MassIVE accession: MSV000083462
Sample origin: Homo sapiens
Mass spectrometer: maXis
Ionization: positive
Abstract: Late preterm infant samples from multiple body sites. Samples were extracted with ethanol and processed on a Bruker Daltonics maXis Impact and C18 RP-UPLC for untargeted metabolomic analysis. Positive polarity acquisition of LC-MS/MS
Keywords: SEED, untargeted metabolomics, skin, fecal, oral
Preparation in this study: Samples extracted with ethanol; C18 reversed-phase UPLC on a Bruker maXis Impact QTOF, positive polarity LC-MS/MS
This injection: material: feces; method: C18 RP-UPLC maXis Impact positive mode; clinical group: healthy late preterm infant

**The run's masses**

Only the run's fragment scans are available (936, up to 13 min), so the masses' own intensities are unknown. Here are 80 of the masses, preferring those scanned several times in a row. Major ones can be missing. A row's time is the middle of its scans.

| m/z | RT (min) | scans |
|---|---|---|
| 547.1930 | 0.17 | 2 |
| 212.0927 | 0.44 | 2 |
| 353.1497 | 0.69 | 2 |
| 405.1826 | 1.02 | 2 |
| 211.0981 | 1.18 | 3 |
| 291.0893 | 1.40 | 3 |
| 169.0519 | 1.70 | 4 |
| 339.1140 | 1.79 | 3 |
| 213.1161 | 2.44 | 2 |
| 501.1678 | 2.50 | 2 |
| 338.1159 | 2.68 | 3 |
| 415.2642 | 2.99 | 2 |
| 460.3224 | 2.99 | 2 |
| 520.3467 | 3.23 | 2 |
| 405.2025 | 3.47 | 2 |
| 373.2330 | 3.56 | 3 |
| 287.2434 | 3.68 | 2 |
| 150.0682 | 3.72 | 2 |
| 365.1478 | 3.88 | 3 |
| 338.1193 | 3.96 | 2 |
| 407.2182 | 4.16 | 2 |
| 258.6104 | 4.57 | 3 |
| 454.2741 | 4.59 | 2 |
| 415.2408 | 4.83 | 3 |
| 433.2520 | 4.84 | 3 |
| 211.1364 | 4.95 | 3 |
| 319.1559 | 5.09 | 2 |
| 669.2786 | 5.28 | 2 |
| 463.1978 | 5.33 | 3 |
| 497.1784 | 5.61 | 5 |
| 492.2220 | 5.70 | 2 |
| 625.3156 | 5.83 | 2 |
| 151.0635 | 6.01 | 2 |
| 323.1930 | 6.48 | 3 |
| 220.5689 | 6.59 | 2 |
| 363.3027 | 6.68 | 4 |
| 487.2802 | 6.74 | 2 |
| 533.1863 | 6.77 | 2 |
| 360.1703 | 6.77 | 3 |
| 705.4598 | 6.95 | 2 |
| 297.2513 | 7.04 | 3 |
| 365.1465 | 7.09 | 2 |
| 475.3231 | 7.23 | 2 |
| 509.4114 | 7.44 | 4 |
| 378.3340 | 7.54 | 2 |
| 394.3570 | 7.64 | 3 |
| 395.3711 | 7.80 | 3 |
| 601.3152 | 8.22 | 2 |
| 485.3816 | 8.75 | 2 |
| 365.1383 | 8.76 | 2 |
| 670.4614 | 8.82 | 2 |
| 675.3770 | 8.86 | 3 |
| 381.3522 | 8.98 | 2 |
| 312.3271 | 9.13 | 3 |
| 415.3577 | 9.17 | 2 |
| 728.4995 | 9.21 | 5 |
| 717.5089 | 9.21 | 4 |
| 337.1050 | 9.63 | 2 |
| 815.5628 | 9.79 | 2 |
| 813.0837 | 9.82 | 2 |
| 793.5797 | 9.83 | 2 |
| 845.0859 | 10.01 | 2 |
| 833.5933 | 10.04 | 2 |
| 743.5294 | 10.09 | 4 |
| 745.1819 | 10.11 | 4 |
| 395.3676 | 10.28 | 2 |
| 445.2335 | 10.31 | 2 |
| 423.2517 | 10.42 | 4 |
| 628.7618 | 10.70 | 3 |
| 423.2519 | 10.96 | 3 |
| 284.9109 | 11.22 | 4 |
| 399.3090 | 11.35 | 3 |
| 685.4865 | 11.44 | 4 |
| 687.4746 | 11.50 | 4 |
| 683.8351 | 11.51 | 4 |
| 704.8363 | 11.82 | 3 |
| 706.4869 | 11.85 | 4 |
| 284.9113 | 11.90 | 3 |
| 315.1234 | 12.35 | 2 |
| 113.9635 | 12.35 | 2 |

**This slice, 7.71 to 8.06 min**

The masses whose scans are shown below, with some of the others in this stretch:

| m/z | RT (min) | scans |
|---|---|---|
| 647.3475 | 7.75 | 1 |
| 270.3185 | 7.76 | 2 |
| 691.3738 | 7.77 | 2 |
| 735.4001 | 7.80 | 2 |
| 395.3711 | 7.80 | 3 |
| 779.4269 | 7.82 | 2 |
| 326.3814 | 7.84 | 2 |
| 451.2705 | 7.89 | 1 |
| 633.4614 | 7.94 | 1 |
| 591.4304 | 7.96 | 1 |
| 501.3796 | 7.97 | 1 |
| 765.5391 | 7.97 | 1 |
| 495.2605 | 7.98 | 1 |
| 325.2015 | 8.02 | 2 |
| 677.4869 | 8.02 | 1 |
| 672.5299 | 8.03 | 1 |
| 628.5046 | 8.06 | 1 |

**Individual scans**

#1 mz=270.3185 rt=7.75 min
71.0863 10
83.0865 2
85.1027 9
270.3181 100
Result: Ion formula C18H40N+; adduct and structure open. Confidence 0.94. Likely class: Organonitrogen compounds. A better scan would help confirm this.
Fragment ions:
- 71.0863: C5H11+
- 83.0865: C6H11+
- 85.1027: C6H13+
- 270.3181: precursor

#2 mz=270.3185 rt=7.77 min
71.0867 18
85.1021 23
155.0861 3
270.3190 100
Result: Ion formula C18H40N+; adduct and structure open. Confidence 0.95. Likely class: Organonitrogen compounds. A better scan would help confirm this.
Fragment ions:
- 71.0867: C5H11+
- 85.1021: C6H13+
- 270.3190: precursor

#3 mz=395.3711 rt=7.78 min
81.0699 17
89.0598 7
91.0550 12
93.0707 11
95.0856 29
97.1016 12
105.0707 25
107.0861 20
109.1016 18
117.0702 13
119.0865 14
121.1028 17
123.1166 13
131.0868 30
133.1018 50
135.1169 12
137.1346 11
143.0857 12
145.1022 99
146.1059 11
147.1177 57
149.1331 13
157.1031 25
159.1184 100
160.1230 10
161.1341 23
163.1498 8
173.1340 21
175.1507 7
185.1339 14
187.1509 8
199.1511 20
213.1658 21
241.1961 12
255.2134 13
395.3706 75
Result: Ion C29H47+, likely [M+H-2H2O]+ of C29H50O2; structure open. Confidence 0.90. Likely class: Steroids and steroid derivatives.
Fragment ions:
- 81.0699: C6H9+
- 91.0550: C7H7+
- 93.0707: C7H9+
- 95.0856: C7H11+
- 97.1016: C7H13+
- 105.0707: C8H9+
- 107.0861: C8H11+
- 109.1016: C8H13+
- 117.0702: C9H9+
- 119.0865: C9H11+
- 121.1028: C9H13+
- 123.1166: C9H15+
- 131.0868: C10H11+
- 133.1018: C10H13+
- 135.1169: C10H15+
- 137.1346: C10H17+
- 143.0857: C11H11+
- 145.1022: C11H13+
- 147.1177: C11H15+
- 149.1331: C11H17+
- 157.1031: C12H13+
- 159.1184: C12H15+
- 161.1341: C12H17+
- 163.1498: C12H19+
- 173.1340: C13H17+
- 185.1339: C14H17+
- 213.1658: C16H21+
- 241.1961: C18H25+
- 255.2134: C19H27+
- 395.3706: precursor

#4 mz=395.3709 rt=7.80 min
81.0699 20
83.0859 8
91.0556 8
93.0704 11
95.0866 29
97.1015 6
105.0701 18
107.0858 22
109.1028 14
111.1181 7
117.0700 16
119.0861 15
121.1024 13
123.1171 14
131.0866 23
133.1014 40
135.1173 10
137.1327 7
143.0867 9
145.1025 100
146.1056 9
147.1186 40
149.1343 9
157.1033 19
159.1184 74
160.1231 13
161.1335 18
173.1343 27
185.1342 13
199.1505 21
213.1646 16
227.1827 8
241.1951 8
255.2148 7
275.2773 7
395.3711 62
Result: Ion C29H47+, likely [M+H-2H2O]+ of C29H50O2; structure open. Confidence 0.90. Likely class: Steroids and steroid derivatives.
Fragment ions:
- 81.0699: C6H9+
- 83.0859: C6H11+
- 91.0556: C7H7+
- 93.0704: C7H9+
- 95.0866: C7H11+
- 97.1015: C7H13+
- 105.0701: C8H9+
- 107.0858: C8H11+
- 109.1028: C8H13+
- 111.1181: C8H15+
- 117.0700: C9H9+
- 119.0861: C9H11+
- 121.1024: C9H13+
- 123.1171: C9H15+
- 131.0866: C10H11+
- 133.1014: C10H13+
- 135.1173: C10H15+
- 137.1327: C10H17+
- 143.0867: C11H11+
- 145.1025: C11H13+
- 147.1186: C11H15+
- 149.1343: C11H17+
- 157.1033: C12H13+
- 159.1184: C12H15+
- 161.1335: C12H17+
- 173.1343: C13H17+
- 185.1342: C14H17+
- 199.1505: C15H19+
- 213.1646: C16H21+
- 241.1951: C18H25+
- 395.3711: precursor

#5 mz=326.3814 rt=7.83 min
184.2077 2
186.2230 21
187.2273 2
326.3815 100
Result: [M]+ of C22H48N; a weak lead is Didecyl-dimethylammonium, CCCCCCCCCC[N+](C)(C)CCCCCCCCCC or something close to it. Confidence 0.65. Likely class: Organonitrogen compounds. A better scan would help confirm this.
Fragment ions:
- 184.2077: C12H26N+
- 186.2230: C12H28N+
- 326.3815: precursor

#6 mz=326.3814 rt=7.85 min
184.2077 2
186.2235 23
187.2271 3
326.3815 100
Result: [M]+ of C22H48N; a weak lead is Didecyl-dimethylammonium, CCCCCCCCCC[N+](C)(C)CCCCCCCCCC or something close to it. Confidence 0.66. Likely class: Organonitrogen compounds. A better scan would help confirm this.
Fragment ions:
- 184.2077: C12H26N+
- 186.2235: C12H28N+
- 326.3815: precursor

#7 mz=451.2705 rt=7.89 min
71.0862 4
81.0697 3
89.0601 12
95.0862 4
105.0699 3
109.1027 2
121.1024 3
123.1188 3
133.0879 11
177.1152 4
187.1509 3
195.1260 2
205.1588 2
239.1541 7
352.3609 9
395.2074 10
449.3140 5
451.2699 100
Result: Ion C23H40NaO7+, likely [M+Na]+ of C23H40O7; structure open. Another ion of the same compound would help confirm this. Confidence 0.79.
Fragment ions:
- 71.0862: C5H11+
- 81.0697: C6H9+
- 89.0601: C4H9O2+
- 95.0862: C7H11+
- 105.0699: C8H9+
- 109.1027: C8H13+
- 121.1024: C9H13+
- 123.1188: C9H15+
- 133.0879: C6H13O3+
- 395.2074: C19H32NaO7+
- 451.2699: precursor

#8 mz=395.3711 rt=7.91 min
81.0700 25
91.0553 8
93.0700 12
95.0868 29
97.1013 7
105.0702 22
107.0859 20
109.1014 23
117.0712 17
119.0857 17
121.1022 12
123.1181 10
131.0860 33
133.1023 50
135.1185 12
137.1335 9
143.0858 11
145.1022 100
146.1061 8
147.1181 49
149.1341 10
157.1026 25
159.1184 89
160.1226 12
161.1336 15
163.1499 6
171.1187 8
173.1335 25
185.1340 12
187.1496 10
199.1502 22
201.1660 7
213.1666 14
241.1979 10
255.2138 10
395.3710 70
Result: Ion C29H47+, likely [M+H-2H2O]+ of C29H50O2; structure open. Confidence 0.90. Likely class: Steroids and steroid derivatives.
Fragment ions:
- 81.0700: C6H9+
- 91.0553: C7H7+
- 93.0700: C7H9+
- 95.0868: C7H11+
- 97.1013: C7H13+
- 105.0702: C8H9+
- 107.0859: C8H11+
- 109.1014: C8H13+
- 117.0712: C9H9+
- 119.0857: C9H11+
- 121.1022: C9H13+
- 123.1181: C9H15+
- 131.0860: C10H11+
- 133.1023: C10H13+
- 135.1185: C10H15+
- 137.1335: C10H17+
- 143.0858: C11H11+
- 145.1022: C11H13+
- 147.1181: C11H15+
- 149.1341: C11H17+
- 157.1026: C12H13+
- 159.1184: C12H15+
- 161.1336: C12H17+
- 163.1499: C12H19+
- 171.1187: C13H15+
- 173.1335: C13H17+
- 185.1340: C14H17+
- 187.1496: C14H19+
- 199.1502: C15H19+
- 201.1660: C15H21+
- 213.1666: C16H21+
- 241.1979: C18H25+
- 255.2138: C19H27+
- 395.3710: precursor

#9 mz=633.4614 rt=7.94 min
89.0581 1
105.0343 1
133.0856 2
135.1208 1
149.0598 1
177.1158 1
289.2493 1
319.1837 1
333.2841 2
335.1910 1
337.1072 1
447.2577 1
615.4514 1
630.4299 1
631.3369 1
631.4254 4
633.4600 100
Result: Tentative composition C32H66NaO10+. Another ion of the same compound would help confirm this.

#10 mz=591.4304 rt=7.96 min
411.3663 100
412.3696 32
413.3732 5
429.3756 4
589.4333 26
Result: Ion C35H59O7+, likely [M+H]+ of C35H58O7; structure open. A better scan would help confirm this. Confidence 0.86.
Fragment ions:
- 411.3663: C29H47O+
Structure candidates for C35H58O7 [M+H]+, most likely first:
- CCC(CCC(C)C1CCC2C3C(=O)C=C4CC(OC5OC(CO)C(O)C(O)C5O)CCC4(C)C3CCC12C)C(C)C 0.38
- other 0.62

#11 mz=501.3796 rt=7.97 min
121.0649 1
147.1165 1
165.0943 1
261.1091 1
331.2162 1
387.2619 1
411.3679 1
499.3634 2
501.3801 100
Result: Tentative composition C26H54NaO7+. Another ion of the same compound would help confirm this.

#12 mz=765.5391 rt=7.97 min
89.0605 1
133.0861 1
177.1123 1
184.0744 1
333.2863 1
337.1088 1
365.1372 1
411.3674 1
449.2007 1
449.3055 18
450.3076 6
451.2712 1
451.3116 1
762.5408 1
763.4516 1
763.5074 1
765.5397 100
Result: Tentative composition C42H79NaO8P+. Another ion of the same compound would help confirm this. Confidence 0.81.

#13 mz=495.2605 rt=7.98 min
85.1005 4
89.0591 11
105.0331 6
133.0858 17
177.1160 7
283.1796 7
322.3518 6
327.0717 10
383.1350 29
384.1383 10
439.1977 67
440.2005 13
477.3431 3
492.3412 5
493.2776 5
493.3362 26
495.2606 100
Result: Mass differences fit C4H8 to 439.1977. Small ions: 89.0591 C4H9O2+, 85.1005 C6H13+. No confident formula. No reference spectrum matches.

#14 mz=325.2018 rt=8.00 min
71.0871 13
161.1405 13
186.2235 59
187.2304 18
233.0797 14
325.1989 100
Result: Small ions: 161.1405 C6H17N4O+, 71.0871 C5H11+. No confident formula. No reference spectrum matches.

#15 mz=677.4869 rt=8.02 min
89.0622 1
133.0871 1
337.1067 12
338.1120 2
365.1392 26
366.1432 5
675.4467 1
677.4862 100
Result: Tentative composition C34H70NaO11+. Another ion of the same compound would help confirm this.

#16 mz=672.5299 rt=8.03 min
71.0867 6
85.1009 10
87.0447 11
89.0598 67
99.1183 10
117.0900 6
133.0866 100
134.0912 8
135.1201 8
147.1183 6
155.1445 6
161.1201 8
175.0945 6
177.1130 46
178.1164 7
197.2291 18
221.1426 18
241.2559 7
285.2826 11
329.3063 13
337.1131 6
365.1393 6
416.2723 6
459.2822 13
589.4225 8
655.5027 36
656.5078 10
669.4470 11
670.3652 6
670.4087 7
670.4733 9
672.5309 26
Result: Ion C34H74NO11+, likely [M+NH4]+ of C34H70O11; structure open. Confidence 0.82. Likely class: Organooxygen compounds. A better scan would help confirm this.
Fragment ions:
- 71.0867: C5H11+
- 85.1009: C6H13+
- 87.0447: C4H7O2+
- 89.0598: C4H9O2+
- 99.1183: C7H15+
- 117.0900: C6H13O2+
- 133.0866: C6H13O3+
- 147.1183: C11H15+
- 155.1445: C10H19O+
- 177.1130: C8H17O4+
- 329.3063: C20H41O3+
- 459.2822: C20H43O11+
- 655.5027: C34H71O11+
- 672.5309: precursor
Structure candidates for C34H70O11 [M+NH4]+, most likely first:
- CCCCCCCCCCCCCCOCCOCCOCCOCCOCCOCCOCCOCCOCCOCCO 0.40
- other 0.60

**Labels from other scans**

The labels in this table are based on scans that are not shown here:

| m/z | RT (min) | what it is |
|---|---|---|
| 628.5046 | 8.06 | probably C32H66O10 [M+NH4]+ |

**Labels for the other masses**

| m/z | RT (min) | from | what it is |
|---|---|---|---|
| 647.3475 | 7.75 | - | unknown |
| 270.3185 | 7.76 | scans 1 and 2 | probably C18H40N+ |
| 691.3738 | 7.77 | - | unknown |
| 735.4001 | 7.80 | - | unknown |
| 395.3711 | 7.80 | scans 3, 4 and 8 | probably C29H50O2 [M+H-2H2O]+ |
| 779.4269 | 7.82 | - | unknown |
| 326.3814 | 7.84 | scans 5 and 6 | tentatively Didecyl-dimethylammonium or an isomer, C22H48N [M]+, usually a lab contaminant |
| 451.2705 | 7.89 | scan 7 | probably C23H40O7 [M+Na]+ |
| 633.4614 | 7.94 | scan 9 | tentatively C32H66NaO10+ |
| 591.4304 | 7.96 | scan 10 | probably C35H58O7 [M+H]+ |
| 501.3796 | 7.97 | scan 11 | tentatively C26H54NaO7+ |
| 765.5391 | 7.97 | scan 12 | tentatively C42H79NaO8P+ |
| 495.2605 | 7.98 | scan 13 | unknown |
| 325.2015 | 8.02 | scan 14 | unknown |
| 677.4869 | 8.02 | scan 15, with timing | probably [M+Na]+ of the molecule that gives 672.5299 (C34H70O11) |
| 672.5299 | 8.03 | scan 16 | probably C34H70O11 [M+NH4]+ |

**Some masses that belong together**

- At 8.03 min, 2 masses probably come from one molecule, C34H70O11: 672.5299 [M+NH4]+ and 677.4869 [M+Na]+.